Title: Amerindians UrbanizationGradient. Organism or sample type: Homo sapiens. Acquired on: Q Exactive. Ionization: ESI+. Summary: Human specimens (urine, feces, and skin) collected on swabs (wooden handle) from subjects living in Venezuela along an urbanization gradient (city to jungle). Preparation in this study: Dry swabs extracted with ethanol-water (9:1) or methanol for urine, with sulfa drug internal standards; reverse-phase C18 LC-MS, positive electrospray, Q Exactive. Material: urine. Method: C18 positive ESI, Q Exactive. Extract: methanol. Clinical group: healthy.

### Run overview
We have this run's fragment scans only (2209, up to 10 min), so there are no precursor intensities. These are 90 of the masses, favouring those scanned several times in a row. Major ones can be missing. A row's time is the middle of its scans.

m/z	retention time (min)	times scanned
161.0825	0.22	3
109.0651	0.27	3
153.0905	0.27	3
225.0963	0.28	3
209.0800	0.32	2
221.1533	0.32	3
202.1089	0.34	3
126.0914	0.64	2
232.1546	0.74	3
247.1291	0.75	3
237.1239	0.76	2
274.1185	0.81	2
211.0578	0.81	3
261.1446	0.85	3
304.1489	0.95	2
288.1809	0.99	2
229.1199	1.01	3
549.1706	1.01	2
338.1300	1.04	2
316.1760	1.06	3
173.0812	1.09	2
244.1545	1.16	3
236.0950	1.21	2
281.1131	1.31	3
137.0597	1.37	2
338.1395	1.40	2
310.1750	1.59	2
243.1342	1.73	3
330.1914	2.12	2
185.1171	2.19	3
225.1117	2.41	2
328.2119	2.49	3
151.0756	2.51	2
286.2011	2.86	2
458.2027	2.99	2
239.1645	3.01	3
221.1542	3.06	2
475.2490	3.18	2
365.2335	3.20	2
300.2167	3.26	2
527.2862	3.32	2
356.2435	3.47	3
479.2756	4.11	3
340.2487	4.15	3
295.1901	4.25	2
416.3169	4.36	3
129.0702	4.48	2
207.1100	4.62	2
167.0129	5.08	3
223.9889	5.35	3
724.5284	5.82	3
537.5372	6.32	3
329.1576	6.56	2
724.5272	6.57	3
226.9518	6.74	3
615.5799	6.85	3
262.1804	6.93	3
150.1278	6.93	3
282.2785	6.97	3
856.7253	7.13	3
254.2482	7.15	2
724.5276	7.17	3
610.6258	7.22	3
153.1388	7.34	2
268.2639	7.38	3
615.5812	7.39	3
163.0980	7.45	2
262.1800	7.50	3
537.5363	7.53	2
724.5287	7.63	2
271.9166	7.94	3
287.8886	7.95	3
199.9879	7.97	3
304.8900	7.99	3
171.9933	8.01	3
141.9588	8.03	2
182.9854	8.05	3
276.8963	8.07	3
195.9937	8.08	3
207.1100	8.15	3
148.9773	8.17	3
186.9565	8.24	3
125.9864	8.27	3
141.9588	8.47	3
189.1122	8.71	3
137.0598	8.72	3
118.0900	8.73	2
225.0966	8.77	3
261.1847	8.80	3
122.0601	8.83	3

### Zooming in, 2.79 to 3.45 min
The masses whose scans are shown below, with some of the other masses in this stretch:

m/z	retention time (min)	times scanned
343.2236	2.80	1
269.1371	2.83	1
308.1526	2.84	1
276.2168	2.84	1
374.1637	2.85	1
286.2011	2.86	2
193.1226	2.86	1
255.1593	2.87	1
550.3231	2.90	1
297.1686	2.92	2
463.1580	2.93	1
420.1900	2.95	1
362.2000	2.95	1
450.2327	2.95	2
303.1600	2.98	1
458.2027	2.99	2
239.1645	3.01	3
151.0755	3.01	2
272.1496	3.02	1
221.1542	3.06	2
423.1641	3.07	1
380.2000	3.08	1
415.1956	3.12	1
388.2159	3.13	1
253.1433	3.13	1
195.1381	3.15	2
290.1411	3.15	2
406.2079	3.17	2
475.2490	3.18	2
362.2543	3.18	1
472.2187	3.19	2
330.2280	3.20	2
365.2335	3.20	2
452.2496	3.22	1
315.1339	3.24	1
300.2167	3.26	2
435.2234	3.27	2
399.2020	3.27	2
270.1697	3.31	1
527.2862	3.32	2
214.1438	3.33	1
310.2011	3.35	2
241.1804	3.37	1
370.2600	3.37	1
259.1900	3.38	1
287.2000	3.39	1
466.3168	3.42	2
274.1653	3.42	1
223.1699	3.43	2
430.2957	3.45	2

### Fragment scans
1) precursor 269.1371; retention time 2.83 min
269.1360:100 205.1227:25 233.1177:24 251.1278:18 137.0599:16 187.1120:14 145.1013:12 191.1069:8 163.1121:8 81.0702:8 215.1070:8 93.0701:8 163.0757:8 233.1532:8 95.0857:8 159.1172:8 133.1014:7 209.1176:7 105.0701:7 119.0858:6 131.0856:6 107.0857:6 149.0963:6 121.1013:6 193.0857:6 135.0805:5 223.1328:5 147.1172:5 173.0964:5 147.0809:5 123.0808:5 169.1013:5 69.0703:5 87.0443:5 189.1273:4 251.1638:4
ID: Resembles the [M+H-H2O]+ spectrum of Dihydroartemisinin (CC1CCC2C(C)C(O)OC3OC4(C)CCC1C32OO4, m/z 267.1591); the precursor differs by +O -CH2. (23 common, 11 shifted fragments) Ion formula C14H21O5+. The link is tentative.
Assigned peaks:
m/z 69.0703 C5H9+
m/z 81.0702 C6H9+ loss of C8H12O5
m/z 87.0443 C4H7O2+ loss of C10H14O3
m/z 93.0701 C7H9+ loss of C7H12O5
m/z 95.0857 C7H11+ loss of C7H10O5
m/z 105.0701 C8H9+ loss of C6H12O5
m/z 107.0857 C8H11+ loss of C6H10O5
m/z 119.0858 C9H11+ loss of C5H10O5
m/z 121.1013 C9H13+ loss of C5H8O5
m/z 123.0808 C8H11O+ loss of C6H10O4
m/z 131.0856 C10H11+ loss of C4H10O5
m/z 133.1014 C10H13+ loss of C4H8O5
m/z 135.0805 C9H11O+ loss of C5H10O4
m/z 137.0599 C8H9O2+ loss of C6H12O3
m/z 145.1013 C11H13+ loss of C3H8O5
m/z 147.0809 C10H11O+ loss of C4H10O4
m/z 147.1172 C11H15+ loss of C3H6O5
m/z 149.0963 C10H13O+ loss of C4H8O4
m/z 163.0757 C10H11O2+ loss of C4H10O3
m/z 163.1121 C11H15O+ loss of C3H6O4
m/z 173.0964 C12H13O+
m/z 187.1120 C13H15O+
m/z 189.1273 C13H17O+ loss of CH4O4
m/z 191.1069 C12H15O2+ loss of C2H6O3
m/z 193.0857 C11H13O3+ loss of C3H8O2
m/z 205.1227 C13H17O2+ loss of CH2O2 + H2O
m/z 209.1176 C12H17O3+ loss of C2H4O2
m/z 215.1070 C14H15O2+ loss of 3 H2O
m/z 223.1328 C13H19O3+ loss of CH2O2
m/z 233.1177 C14H17O3+ loss of 2 H2O
m/z 251.1278 C14H19O4+ loss of H2O
m/z 269.1360 C14H21O5+ precursor

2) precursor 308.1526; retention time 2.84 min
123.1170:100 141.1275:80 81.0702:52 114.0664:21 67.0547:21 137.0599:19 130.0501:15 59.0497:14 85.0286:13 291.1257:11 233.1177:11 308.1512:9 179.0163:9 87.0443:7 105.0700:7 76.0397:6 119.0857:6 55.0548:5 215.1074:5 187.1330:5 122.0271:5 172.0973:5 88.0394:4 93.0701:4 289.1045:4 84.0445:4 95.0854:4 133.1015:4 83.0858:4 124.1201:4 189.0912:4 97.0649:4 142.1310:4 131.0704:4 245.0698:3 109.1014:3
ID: C13H26NO5S+; most likely C13H25NO5S as [M+H]+. No structure assigned. Estimated probability 0.90.
Assigned peaks:
m/z 55.0548 C4H7+
m/z 59.0497 C3H7O+
m/z 67.0547 C5H7+
m/z 76.0397 C2H6NO2+
m/z 81.0702 C6H9+
m/z 84.0445 C4H6NO+
m/z 85.0286 C4H5O2+
m/z 87.0443 C4H7O2+
m/z 88.0394 C3H6NO2+
m/z 93.0701 C7H9+
m/z 95.0854 C7H11+
m/z 105.0700 C8H9+
m/z 119.0857 C9H11+
m/z 122.0271 C3H8NO2S+ loss of C10H18O3
m/z 123.1170 C9H15+ loss of C4H11NO5S
m/z 130.0501 C5H8NO3+ loss of C8H18O2S
m/z 137.0599 C8H9O2+
m/z 141.1275 C9H17O+ loss of C4H9NO4S
m/z 172.0973 C8H14NO3+ loss of C5H12O2S
m/z 187.1330 C10H19O3+ loss of C3H7NO2S
m/z 291.1257 C13H23O5S+ loss of NH3
m/z 308.1512 C13H26NO5S+ precursor

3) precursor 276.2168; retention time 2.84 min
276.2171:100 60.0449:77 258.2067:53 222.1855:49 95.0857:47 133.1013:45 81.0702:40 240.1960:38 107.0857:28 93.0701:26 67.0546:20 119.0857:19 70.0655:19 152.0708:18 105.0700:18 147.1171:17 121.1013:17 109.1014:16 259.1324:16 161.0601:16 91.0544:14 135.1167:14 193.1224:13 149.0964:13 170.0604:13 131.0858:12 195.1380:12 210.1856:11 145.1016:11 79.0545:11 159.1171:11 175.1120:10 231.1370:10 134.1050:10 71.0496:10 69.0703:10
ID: Composition C14H30NO4+; not identified further. Estimated probability 0.93.
Assigned peaks:
m/z 60.0449 C2H6NO+
m/z 67.0546 C5H7+
m/z 69.0703 C5H9+
m/z 70.0655 C4H8N+
m/z 71.0496 C4H7O+
m/z 79.0545 C6H7+
m/z 81.0702 C6H9+
m/z 91.0544 C7H7+
m/z 93.0701 C7H9+
m/z 95.0857 C7H11+
m/z 105.0700 C8H9+
m/z 107.0857 C8H11+
m/z 109.1014 C8H13+
m/z 119.0857 C9H11+
m/z 121.1013 C9H13+
m/z 131.0858 C10H11+
m/z 133.1013 C10H13+
m/z 135.1167 C10H15+
m/z 145.1016 C11H13+
m/z 147.1171 C11H15+
m/z 149.0964 C10H13O+
m/z 159.1171 C12H15+
m/z 195.1380 C12H19O2+
m/z 210.1856 C13H24NO+
m/z 222.1855 C14H24NO+ loss of 3 H2O
m/z 240.1960 C14H26NO2+ loss of 2 H2O
m/z 258.2067 C14H28NO3+ loss of H2O
m/z 276.2171 C14H30NO4+ precursor

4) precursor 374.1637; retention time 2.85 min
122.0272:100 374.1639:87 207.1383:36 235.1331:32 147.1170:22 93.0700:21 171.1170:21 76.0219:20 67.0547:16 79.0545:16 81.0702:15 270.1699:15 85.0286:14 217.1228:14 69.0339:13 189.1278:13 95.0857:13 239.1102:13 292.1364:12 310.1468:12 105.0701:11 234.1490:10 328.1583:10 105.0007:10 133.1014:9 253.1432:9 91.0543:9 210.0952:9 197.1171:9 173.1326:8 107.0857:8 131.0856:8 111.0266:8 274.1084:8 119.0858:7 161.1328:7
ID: Composition C17H28NO6S+; not identified further. Estimated probability 0.99. Class: Carboxylic acids and derivatives.
Assigned peaks:
m/z 67.0547 C5H7+
m/z 69.0339 C4H5O+
m/z 76.0219 C2H6NS+
m/z 79.0545 C6H7+
m/z 81.0702 C6H9+
m/z 85.0286 C4H5O2+
m/z 91.0543 C7H7+
m/z 93.0700 C7H9+
m/z 95.0857 C7H11+
m/z 105.0007 C3H5O2S+
m/z 105.0701 C8H9+
m/z 107.0857 C8H11+
m/z 111.0266 C6H7S+
m/z 119.0858 C9H11+
m/z 122.0272 C3H8NO2S+
m/z 131.0856 C10H11+
m/z 133.1014 C10H13+
m/z 147.1170 C11H15+
m/z 161.1328 C12H17+
m/z 171.1170 C13H15+
m/z 173.1326 C13H17+
m/z 189.1278 C13H17O+ loss of C4H11NO5S
m/z 197.1171 C11H17O3+ loss of C6H11NO3S
m/z 207.1383 C13H19O2+ loss of C4H9NO4S
m/z 210.0952 C11H16NOS+ loss of C6H12O5
m/z 217.1228 C14H17O2+
m/z 234.1490 C14H20NO2+ loss of C3H8O4S
m/z 235.1331 C14H19O3+ loss of C3H9NO3S
m/z 239.1102 C13H19O2S+ loss of C4H9NO4
m/z 253.1432 C14H21O4+ loss of C3H7NO2S
m/z 270.1699 C14H24NO4+ loss of C3H4O2S
m/z 274.1084 C15H16NO4+
m/z 292.1364 C16H22NO2S+
m/z 310.1468 C16H24NO3S+ loss of CH2O2 + H2O
m/z 328.1583 C16H26NO4S+ loss of CH2O2
m/z 374.1639 C17H28NO6S+ precursor

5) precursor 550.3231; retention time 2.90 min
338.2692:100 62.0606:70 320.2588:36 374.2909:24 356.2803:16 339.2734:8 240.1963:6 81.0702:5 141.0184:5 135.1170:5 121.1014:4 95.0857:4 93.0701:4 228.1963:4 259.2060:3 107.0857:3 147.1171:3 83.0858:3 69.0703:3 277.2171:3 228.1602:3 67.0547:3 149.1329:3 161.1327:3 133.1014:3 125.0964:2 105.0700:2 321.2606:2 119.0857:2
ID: Composition C26H48NO11+; not identified further. Estimated probability 0.99.
Assigned peaks:
m/z 62.0606 C2H8NO+
m/z 81.0702 C6H9+
m/z 95.0857 C7H11+
m/z 121.1014 C9H13+
m/z 135.1170 C10H15+
m/z 141.0184 C6H5O4+
m/z 240.1963 C14H26NO2+
m/z 320.2588 C20H34NO2+
m/z 338.2692 C20H36NO3+
m/z 356.2803 C20H38NO4+ loss of C6H10O7
m/z 374.2909 C20H40NO5+ loss of C6H8O6

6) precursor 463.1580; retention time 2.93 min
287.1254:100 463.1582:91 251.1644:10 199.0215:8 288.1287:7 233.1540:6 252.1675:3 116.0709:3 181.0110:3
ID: C21H28NaO10+; most likely C21H28O10 as [M+Na]+. No structure assigned. Estimated probability 0.94.
Possible structures for C21H28O10 [M+Na]+ (probability):
gamma-CEHC glucuronide, Cc1c(OC2OC(C(=O)O)C(O)C(O)C2O)cc2c(c1C)OC(C)(CCC(=O)O)CC2, p=44%
none of these, p=56%
Assigned peaks:
m/z 199.0215 C6H8NaO6+
m/z 233.1540 C15H21O2+
m/z 251.1644 C15H23O3+
m/z 287.1254 C15H20NaO4+ loss of C6H8O6
m/z 463.1582 C21H28NaO10+ precursor

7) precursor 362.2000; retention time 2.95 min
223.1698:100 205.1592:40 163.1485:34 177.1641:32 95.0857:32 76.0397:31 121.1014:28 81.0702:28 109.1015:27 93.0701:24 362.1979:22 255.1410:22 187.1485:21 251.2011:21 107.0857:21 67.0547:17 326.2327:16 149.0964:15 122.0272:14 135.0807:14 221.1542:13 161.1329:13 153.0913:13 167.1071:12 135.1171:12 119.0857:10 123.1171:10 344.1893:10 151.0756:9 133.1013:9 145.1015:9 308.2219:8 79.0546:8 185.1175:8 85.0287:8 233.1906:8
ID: C17H32NO5S+; most likely C17H31NO5S as [M+H]+. No structure assigned. Estimated probability 0.90.
Assigned peaks:
m/z 67.0547 C5H7+
m/z 76.0397 C2H6NO2+
m/z 79.0546 C6H7+
m/z 81.0702 C6H9+
m/z 85.0287 C4H5O2+
m/z 93.0701 C7H9+
m/z 95.0857 C7H11+
m/z 107.0857 C8H11+
m/z 109.1015 C8H13+
m/z 119.0857 C9H11+
m/z 121.1014 C9H13+
m/z 122.0272 C3H8NO2S+
m/z 123.1171 C9H15+
m/z 133.1013 C10H13+
m/z 135.0807 C9H11O+
m/z 135.1171 C10H15+
m/z 145.1015 C11H13+
m/z 149.0964 C10H13O+
m/z 151.0756 C9H11O2+
m/z 153.0913 C9H13O2+
m/z 161.1329 C12H17+
m/z 163.1485 C12H19+ loss of C5H13NO5S
m/z 167.1071 C10H15O2+ loss of C7H17NO3S
m/z 177.1641 C13H21+ loss of C4H11NO5S
m/z 185.1175 C10H17O3+ loss of C7H15NO2S
m/z 187.1485 C14H19+
m/z 205.1592 C14H21O+
m/z 221.1542 C14H21O2+
m/z 223.1698 C14H23O2+ loss of C3H9NO3S
m/z 233.1906 C16H25O+
m/z 251.2011 C16H27O2+ loss of CH5NO3S
m/z 255.1410 C14H23O2S+ loss of C3H9NO3
m/z 344.1893 C17H30NO4S+ loss of H2O
m/z 362.1979 C17H32NO5S+ precursor

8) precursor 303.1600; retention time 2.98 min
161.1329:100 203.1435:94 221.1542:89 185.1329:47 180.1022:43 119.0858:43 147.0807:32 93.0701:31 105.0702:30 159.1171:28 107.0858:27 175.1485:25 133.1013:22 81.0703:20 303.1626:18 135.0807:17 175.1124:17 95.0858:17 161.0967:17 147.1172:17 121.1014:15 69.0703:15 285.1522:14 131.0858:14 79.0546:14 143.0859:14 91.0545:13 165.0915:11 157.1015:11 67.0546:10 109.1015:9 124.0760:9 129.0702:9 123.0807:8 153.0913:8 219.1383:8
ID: Ion formula probably C18H23O4+. Possibly formed in the source. Estimated probability 0.79.
Assigned peaks:
m/z 67.0546 C5H7+
m/z 69.0703 C5H9+
m/z 79.0546 C6H7+
m/z 81.0703 C6H9+
m/z 91.0545 C7H7+
m/z 93.0701 C7H9+
m/z 95.0858 C7H11+
m/z 105.0702 C8H9+ loss of C10H14O4
m/z 107.0858 C8H11+ loss of C10H12O4
m/z 109.1015 C8H13+ loss of C10H10O4
m/z 119.0858 C9H11+ loss of C9H12O4
m/z 121.1014 C9H13+ loss of C9H10O4
m/z 123.0807 C8H11O+ loss of C10H12O3
m/z 129.0702 C10H9+ loss of C8H14O4
m/z 131.0858 C10H11+ loss of C8H12O4
m/z 133.1013 C10H13+ loss of C8H10O4
m/z 135.0807 C9H11O+ loss of C9H12O3
m/z 143.0859 C11H11+ loss of C7H12O4
m/z 147.0807 C10H11O+ loss of C8H12O3
m/z 147.1172 C11H15+ loss of C7H8O4
m/z 153.0913 C9H13O2+ loss of C9H10O2
m/z 157.1015 C12H13+ loss of C6H10O4
m/z 159.1171 C12H15+ loss of C6H8O4
m/z 161.0967 C11H13O+ loss of C7H10O3
m/z 161.1329 C12H17+ loss of C6H6O4
m/z 165.0915 C10H13O2+ loss of C8H10O2
m/z 175.1124 C12H15O+ loss of C6H8O3
m/z 175.1485 C13H19+ loss of C5H4O4
m/z 185.1329 C14H17+ loss of C4H6O4
m/z 203.1435 C14H19O+ loss of C4H4O3
m/z 219.1383 C14H19O2+ loss of C4H4O2
m/z 221.1542 C14H21O2+ loss of C4H2O2
m/z 303.1626 C18H23O4+ precursor

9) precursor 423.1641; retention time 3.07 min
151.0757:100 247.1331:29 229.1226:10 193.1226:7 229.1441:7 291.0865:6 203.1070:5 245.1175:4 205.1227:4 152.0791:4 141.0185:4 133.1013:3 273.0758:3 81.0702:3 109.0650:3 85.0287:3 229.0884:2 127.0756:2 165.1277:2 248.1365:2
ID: Composition C21H27O9+; not identified further. Estimated probability 0.98.
Assigned peaks:
m/z 151.0757 C9H11O2+
m/z 193.1226 C12H17O2+
m/z 203.1070 C13H15O2+
m/z 205.1227 C13H17O2+
m/z 229.1226 C15H17O2+ loss of C6H10O7
m/z 229.1441 C12H21O4+ loss of C9H6O5
m/z 245.1175 C15H17O3+ loss of C6H10O6
m/z 247.1331 C15H19O3+ loss of C6H8O6
m/z 291.0865 C15H15O6+ loss of C6H12O3

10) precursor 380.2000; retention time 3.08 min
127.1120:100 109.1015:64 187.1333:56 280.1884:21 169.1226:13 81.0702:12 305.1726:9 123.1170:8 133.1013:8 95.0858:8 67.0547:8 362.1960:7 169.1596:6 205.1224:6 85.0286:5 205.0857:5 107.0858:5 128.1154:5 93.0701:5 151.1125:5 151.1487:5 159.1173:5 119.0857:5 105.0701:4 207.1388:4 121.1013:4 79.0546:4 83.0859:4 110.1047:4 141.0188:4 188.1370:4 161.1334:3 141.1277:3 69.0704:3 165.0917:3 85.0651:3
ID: Candidate ion formulas, none certain: C19H30N3O3S+, score 0.27. By mass alone: 169.1596 C11H21O+, 169.1226 C10H17O2+, 133.1013 C10H13+, 127.1120 C8H15O+, 123.1170 C9H15+, 109.1015 C8H13+, 107.0858 C8H11+, 95.0858 C7H11+, 85.0286 C4H5O2+, 81.0702 C6H9+, 67.0547 C5H7+.

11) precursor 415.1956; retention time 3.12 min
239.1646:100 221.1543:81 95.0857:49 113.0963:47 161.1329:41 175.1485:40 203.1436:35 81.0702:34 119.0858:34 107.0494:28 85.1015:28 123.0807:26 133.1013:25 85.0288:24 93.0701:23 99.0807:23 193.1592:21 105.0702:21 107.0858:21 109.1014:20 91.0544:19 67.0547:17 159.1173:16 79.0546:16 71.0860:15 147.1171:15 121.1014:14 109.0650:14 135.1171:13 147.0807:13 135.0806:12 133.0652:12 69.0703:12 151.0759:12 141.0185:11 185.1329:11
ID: Composition C20H31O9+; not identified further. Estimated probability 1.00.
Assigned peaks:
m/z 67.0547 C5H7+
m/z 69.0703 C5H9+
m/z 71.0860 C5H11+
m/z 79.0546 C6H7+
m/z 81.0702 C6H9+
m/z 85.0288 C4H5O2+
m/z 85.1015 C6H13+
m/z 91.0544 C7H7+
m/z 93.0701 C7H9+
m/z 95.0857 C7H11+
m/z 99.0807 C6H11O+
m/z 105.0702 C8H9+
m/z 107.0494 C7H7O+
m/z 107.0858 C8H11+
m/z 109.0650 C7H9O+
m/z 109.1014 C8H13+
m/z 113.0963 C7H13O+
m/z 119.0858 C9H11+
m/z 121.1014 C9H13+
m/z 123.0807 C8H11O+
m/z 133.0652 C9H9O+
m/z 133.1013 C10H13+
m/z 135.0806 C9H11O+
m/z 135.1171 C10H15+
m/z 141.0185 C6H5O4+
m/z 147.0807 C10H11O+
m/z 147.1171 C11H15+
m/z 151.0759 C9H11O2+
m/z 159.1173 C12H15+
m/z 161.1329 C12H17+
m/z 175.1485 C13H19+
m/z 185.1329 C14H17+
m/z 193.1592 C13H21O+
m/z 203.1436 C14H19O+
m/z 221.1543 C14H21O2+ loss of C6H10O7
m/z 239.1646 C14H23O3+ loss of C6H8O6

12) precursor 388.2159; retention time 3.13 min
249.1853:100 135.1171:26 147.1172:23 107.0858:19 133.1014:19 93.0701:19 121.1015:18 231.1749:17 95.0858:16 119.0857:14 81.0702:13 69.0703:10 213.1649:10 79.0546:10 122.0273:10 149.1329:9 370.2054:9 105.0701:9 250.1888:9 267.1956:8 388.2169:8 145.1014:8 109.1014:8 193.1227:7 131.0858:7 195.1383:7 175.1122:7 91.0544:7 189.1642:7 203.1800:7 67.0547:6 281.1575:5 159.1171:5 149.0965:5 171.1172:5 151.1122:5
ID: Composition C19H34NO5S+; not identified further. Estimated probability 0.95.
Assigned peaks:
m/z 67.0547 C5H7+
m/z 69.0703 C5H9+
m/z 79.0546 C6H7+
m/z 81.0702 C6H9+
m/z 91.0544 C7H7+
m/z 93.0701 C7H9+
m/z 95.0858 C7H11+
m/z 105.0701 C8H9+
m/z 107.0858 C8H11+
m/z 109.1014 C8H13+
m/z 119.0857 C9H11+
m/z 121.1015 C9H13+
m/z 122.0273 C3H8NO2S+
m/z 131.0858 C10H11+
m/z 133.1014 C10H13+
m/z 135.1171 C10H15+
m/z 145.1014 C11H13+
m/z 147.1172 C11H15+
m/z 149.0965 C10H13O+
m/z 149.1329 C11H17+
m/z 151.1122 C10H15O+
m/z 159.1171 C12H15+
m/z 171.1172 C13H15+
m/z 175.1122 C12H15O+
m/z 189.1642 C14H21+ loss of C5H13NO5S
m/z 193.1227 C12H17O2+ loss of C7H17NO3S
m/z 195.1383 C12H19O2+ loss of C7H15NO3S
m/z 203.1800 C15H23+ loss of C4H11NO5S
m/z 213.1649 C16H21+
m/z 231.1749 C16H23O+
m/z 249.1853 C16H25O2+ loss of C3H9NO3S
m/z 267.1956 C16H27O3+ loss of C3H7NO2S
m/z 281.1575 C16H25O2S+ loss of C3H9NO3
m/z 370.2054 C19H32NO4S+ loss of H2O
m/z 388.2169 C19H34NO5S+ precursor

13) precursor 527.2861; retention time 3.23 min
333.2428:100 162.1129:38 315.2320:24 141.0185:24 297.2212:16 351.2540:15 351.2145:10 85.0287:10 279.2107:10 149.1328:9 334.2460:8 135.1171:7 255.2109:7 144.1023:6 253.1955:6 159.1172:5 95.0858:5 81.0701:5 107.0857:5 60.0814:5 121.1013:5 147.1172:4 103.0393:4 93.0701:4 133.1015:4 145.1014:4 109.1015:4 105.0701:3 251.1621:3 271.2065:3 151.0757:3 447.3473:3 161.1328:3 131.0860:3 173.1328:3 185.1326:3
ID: C27H43O10+; most likely C27H42O10 as [M+H]+. No structure assigned. Estimated probability 0.96. Class: Steroids and steroid derivatives.
Assigned peaks:
m/z 81.0701 C6H9+
m/z 85.0287 C4H5O2+
m/z 95.0858 C7H11+
m/z 103.0393 C4H7O3+
m/z 107.0857 C8H11+
m/z 121.1013 C9H13+
m/z 135.1171 C10H15+
m/z 141.0185 C6H5O4+
m/z 147.1172 C11H15+
m/z 149.1328 C11H17+
m/z 159.1172 C12H15+
m/z 253.1955 C19H25+
m/z 255.2109 C19H27+
m/z 279.2107 C21H27+
m/z 297.2212 C21H29O+
m/z 315.2320 C21H31O2+
m/z 333.2428 C21H33O3+ loss of C6H10O7
m/z 351.2540 C21H35O4+ loss of C6H8O6

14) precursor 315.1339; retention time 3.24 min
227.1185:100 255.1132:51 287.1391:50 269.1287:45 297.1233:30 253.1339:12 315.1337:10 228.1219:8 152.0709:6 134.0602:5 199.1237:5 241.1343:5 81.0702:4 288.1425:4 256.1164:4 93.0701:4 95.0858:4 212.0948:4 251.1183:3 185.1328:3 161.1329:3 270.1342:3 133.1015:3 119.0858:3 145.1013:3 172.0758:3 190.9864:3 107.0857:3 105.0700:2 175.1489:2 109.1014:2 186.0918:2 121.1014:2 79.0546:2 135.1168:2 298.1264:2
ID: C17H19N2O4+; most likely C17H18N2O4 as [M+H]+. No structure assigned. Estimated probability 0.80. Class: Tetrapyrroles and derivatives.
Possible structures for C17H18N2O4 [M+H]+ (probability):
C=CC1=C(C)C(=O)NC1=Cc1[nH]c(C=O)c(CCC(=O)O)c1C, p=27%
C=CC1=C(C)C(=Cc2[nH]c(C=O)c(CCC(=O)O)c2C)NC1=O, p=6%
none of these, p=67%
Assigned peaks:
m/z 81.0702 C6H9+
m/z 134.0602 C8H8NO+ loss of C9H11NO3
m/z 152.0709 C8H10NO2+ loss of C9H9NO2
m/z 199.1237 C13H15N2+ loss of C4H4O4
m/z 227.1185 C14H15N2O+ loss of C3H4O3
m/z 241.1343 C15H17N2O+ loss of C2H2O3
m/z 253.1339 C16H17N2O+ loss of CH2O3
m/z 255.1132 C15H15N2O2+ loss of C2H4O2
m/z 269.1287 C16H17N2O2+ loss of CH2O2
m/z 287.1391 C16H19N2O3+ loss of CO
m/z 297.1233 C17H17N2O3+ loss of H2O
m/z 315.1337 C17H19N2O4+ precursor

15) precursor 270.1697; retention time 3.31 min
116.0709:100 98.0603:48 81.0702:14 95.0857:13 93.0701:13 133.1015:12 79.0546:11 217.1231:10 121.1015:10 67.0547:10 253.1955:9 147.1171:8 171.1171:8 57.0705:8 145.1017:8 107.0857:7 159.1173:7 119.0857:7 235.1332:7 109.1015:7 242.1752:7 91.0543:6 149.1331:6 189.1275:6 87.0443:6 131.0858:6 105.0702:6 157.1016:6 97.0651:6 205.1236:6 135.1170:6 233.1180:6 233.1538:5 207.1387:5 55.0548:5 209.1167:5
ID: C14H24NO4+; most likely C14H23NO4 as [M+H]+. No structure assigned. Estimated probability 0.71.
Assigned peaks:
m/z 55.0548 C4H7+
m/z 57.0705 C4H9+
m/z 67.0547 C5H7+
m/z 79.0546 C6H7+ loss of C8H17NO4
m/z 81.0702 C6H9+ loss of C8H15NO4
m/z 87.0443 C4H7O2+ loss of C10H17NO2
m/z 91.0543 C7H7+ loss of C7H17NO4
m/z 93.0701 C7H9+ loss of C7H15NO4
m/z 95.0857 C7H11+ loss of C7H13NO4
m/z 97.0651 C6H9O+ loss of C8H15NO3
m/z 98.0603 C5H8NO+ loss of C9H16O3
m/z 105.0702 C8H9+ loss of C6H15NO4
m/z 107.0857 C8H11+ loss of C6H13NO4
m/z 109.1015 C8H13+ loss of C6H11NO4
m/z 116.0709 C5H10NO2+ loss of C9H14O2
m/z 119.0857 C9H11+ loss of C5H13NO4
m/z 121.1015 C9H13+ loss of C5H11NO4
m/z 131.0858 C10H11+
m/z 133.1015 C10H13+ loss of C4H11NO4
m/z 135.1170 C10H15+ loss of C4H9NO4
m/z 145.1017 C11H13+
m/z 147.1171 C11H15+ loss of C3H9NO4
m/z 149.1331 C11H17+ loss of C3H7NO4
m/z 157.1016 C12H13+
m/z 159.1173 C12H15+
m/z 171.1171 C13H15+
m/z 189.1275 C13H17O+
m/z 205.1236 C13H17O2+
m/z 207.1387 C13H19O2+ loss of CH5NO2
m/z 209.1167 C12H17O3+ loss of C2H7NO
m/z 217.1231 C14H17O2+ loss of 2 H2O + NH3
m/z 235.1332 C14H19O3+ loss of H2O + NH3
m/z 242.1752 C13H24NO3+ loss of CO

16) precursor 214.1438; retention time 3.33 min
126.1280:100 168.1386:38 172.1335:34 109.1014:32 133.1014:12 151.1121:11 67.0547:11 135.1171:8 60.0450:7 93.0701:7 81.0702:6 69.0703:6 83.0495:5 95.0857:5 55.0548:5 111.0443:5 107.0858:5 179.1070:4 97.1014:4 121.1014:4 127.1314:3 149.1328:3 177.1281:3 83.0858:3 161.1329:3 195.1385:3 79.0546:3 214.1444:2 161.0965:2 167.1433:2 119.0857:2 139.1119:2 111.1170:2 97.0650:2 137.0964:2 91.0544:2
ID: Level 3: related to the [M+H]+ ion of 1-acetamido-4-methylcyclohexane-1-carboxylic acid, CC(=O)NC1(C(=O)O)CCC(C)CC1, with +CH2 (+14.0157 Da). 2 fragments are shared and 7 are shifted. That gives C11H19NO3 ([M+H]+). Treat the relationship as a lead only.
Assigned peaks:
m/z 55.0548 C4H7+ loss of C7H13NO3
m/z 60.0450 C2H6NO+ loss of C9H14O2
m/z 67.0547 C5H7+ loss of C6H13NO3
m/z 69.0703 C5H9+ loss of C6H11NO3
m/z 79.0546 C6H7+ loss of C5H13NO3
m/z 81.0702 C6H9+ loss of C5H11NO3
m/z 83.0858 C6H11+ loss of C5H9NO3
m/z 91.0544 C7H7+
m/z 93.0701 C7H9+ loss of C4H11NO3
m/z 95.0857 C7H11+ loss of C4H9NO3
m/z 107.0858 C8H11+ loss of C3H9NO3
m/z 109.1014 C8H13+ loss of C3H7NO3
m/z 126.1280 C8H16N+ loss of C3H4O3
m/z 168.1386 C10H18NO+ loss of CH2O2
m/z 172.1335 C9H18NO2+ loss of C2H2O
m/z 214.1444 C11H20NO3+ precursor

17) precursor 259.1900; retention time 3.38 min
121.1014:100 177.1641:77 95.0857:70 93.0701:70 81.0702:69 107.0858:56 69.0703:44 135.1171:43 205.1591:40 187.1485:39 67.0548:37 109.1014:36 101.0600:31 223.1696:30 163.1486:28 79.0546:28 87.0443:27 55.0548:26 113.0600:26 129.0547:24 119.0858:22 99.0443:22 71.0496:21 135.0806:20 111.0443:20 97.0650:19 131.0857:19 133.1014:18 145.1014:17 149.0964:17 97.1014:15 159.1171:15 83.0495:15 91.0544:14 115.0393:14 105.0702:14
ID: C14H27O4+; most likely C14H26O4 as [M+H]+. No structure assigned. Estimated probability 0.90.
Assigned peaks:
m/z 55.0548 C4H7+
m/z 67.0548 C5H7+ loss of C9H20O4
m/z 69.0703 C5H9+ loss of C9H18O4
m/z 71.0496 C4H7O+ loss of C10H20O3
m/z 79.0546 C6H7+
m/z 81.0702 C6H9+ loss of C8H18O4
m/z 83.0495 C5H7O+ loss of C9H20O3
m/z 87.0443 C4H7O2+ loss of C10H20O2
m/z 91.0544 C7H7+
m/z 93.0701 C7H9+
m/z 95.0857 C7H11+ loss of C7H16O4
m/z 97.0650 C6H9O+ loss of C8H18O3
m/z 97.1014 C7H13+ loss of C7H14O4
m/z 99.0443 C5H7O2+ loss of C9H20O2
m/z 101.0600 C5H9O2+ loss of C9H18O2
m/z 105.0702 C8H9+
m/z 107.0858 C8H11+
m/z 109.1014 C8H13+ loss of C6H14O4
m/z 111.0443 C6H7O2+
m/z 113.0600 C6H9O2+ loss of C8H18O2
m/z 115.0393 C5H7O3+ loss of C9H20O
m/z 119.0858 C9H11+
m/z 121.1014 C9H13+
m/z 129.0547 C6H9O3+ loss of C8H18O
m/z 131.0857 C10H11+
m/z 133.1014 C10H13+
m/z 135.0806 C9H11O+
m/z 135.1171 C10H15+
m/z 145.1014 C11H13+
m/z 159.1171 C12H15+
m/z 163.1486 C12H19+
m/z 177.1641 C13H21+
m/z 187.1485 C14H19+
m/z 205.1591 C14H21O+ loss of 3 H2O
m/z 223.1696 C14H23O2+ loss of 2 H2O

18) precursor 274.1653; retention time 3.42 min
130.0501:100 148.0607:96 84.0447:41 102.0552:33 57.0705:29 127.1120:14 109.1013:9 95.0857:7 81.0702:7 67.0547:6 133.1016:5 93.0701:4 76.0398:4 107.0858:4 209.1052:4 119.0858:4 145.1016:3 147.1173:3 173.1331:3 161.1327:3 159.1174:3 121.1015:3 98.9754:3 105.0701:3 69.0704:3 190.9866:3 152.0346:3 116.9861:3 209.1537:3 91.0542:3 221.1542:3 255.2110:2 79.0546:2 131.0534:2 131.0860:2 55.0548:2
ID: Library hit: Glu-C8:0; C13H23NO5; [M+H]+; CCCCCCCC(=O)NC(CCC(=O)O)C(=O)O.
Assigned peaks:
m/z 57.0705 C4H9+ (*CCCC)
m/z 67.0547 C5H7+
m/z 84.0447 C4H6NO+ loss of C9H18O4
m/z 102.0552 C4H8NO2+ loss of C9H16O3
m/z 109.1013 C8H13+ loss of C5H11NO5
m/z 127.1120 C8H15O+ (*C(=O)CCCCCCC)
m/z 130.0501 C5H8NO3+ loss of C8H16O2
m/z 148.0607 C5H10NO4+ (*NC(CCC(=O)O)C(=O)O)

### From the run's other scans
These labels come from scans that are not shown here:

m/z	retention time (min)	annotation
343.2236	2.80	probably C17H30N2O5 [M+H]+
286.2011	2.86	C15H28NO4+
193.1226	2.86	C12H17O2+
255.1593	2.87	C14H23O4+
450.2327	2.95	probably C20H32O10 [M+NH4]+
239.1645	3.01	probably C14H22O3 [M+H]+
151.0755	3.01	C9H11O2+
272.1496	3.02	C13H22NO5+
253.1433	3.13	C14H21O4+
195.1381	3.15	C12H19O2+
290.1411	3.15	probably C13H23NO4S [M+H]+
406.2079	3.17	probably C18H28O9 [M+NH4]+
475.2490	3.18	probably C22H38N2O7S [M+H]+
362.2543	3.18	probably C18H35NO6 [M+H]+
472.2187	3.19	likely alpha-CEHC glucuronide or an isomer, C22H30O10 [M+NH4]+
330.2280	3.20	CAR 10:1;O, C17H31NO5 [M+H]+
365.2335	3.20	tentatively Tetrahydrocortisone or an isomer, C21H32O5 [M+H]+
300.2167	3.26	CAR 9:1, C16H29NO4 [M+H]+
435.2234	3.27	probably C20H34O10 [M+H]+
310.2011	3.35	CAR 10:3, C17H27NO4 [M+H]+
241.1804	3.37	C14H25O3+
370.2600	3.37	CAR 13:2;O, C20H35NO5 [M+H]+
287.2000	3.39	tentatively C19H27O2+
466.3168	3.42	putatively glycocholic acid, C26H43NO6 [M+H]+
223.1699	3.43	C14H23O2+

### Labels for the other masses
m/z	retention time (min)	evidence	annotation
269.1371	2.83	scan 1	C14H21O5+
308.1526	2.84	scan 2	probably C13H25NO5S [M+H]+
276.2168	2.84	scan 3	C14H30NO4+
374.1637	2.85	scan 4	C17H28NO6S+
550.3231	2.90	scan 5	C26H48NO11+
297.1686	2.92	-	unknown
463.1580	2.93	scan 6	probably C21H28O10 [M+Na]+
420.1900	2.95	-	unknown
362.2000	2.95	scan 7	probably C17H31NO5S [M+H]+
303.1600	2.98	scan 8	tentatively C18H23O4+
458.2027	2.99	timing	probably [M+NH4]+ of the molecule that gives 463.1580 (C21H28O10)
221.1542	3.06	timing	probably [M+H-H2O]+ of the molecule that gives 239.1645 (C14H22O3)
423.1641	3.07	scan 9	C21H27O9+
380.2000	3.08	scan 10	unknown
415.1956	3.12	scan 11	C20H31O9+
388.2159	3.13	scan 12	C19H34NO5S+
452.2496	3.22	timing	probably [M+NH4]+ of the molecule that gives 435.2234 (C20H34O10)
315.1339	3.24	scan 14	probably C17H18N2O4 [M+H]+
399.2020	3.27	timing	probably [M+H-2H2O]+ of the molecule that gives 435.2234 (C20H34O10)
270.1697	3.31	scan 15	probably C14H23NO4 [M+H]+
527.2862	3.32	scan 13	probably C27H42O10 [M+H]+
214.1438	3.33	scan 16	probably C11H19NO3 [M+H]+
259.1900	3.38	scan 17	probably C14H26O4 [M+H]+
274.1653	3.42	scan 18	putatively Glu-C8:0, C13H23NO5 [M+H]+
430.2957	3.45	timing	probably [M+H-2H2O]+ of the molecule that gives 466.3168 (putatively glycocholic acid)

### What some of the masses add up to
- At 2.93 min, 2 masses probably come from one molecule, C21H28O10: 463.1580 [M+Na]+ and 458.2027 [M+NH4]+.
- At 3.01 min, 2 masses probably come from one molecule, C14H22O3: 239.1645 [M+H]+ and 221.1542 [M+H-H2O]+.
- At 3.27 min, 3 masses probably come from one molecule, C20H34O10: 435.2234 [M+H]+, 452.2496 [M+NH4]+ and 399.2020 [M+H-2H2O]+.
- At 3.42 min, 2 masses probably come from one molecule, putatively glycocholic acid (C26H43NO6): 466.3168 [M+H]+ and 430.2957 [M+H-2H2O]+.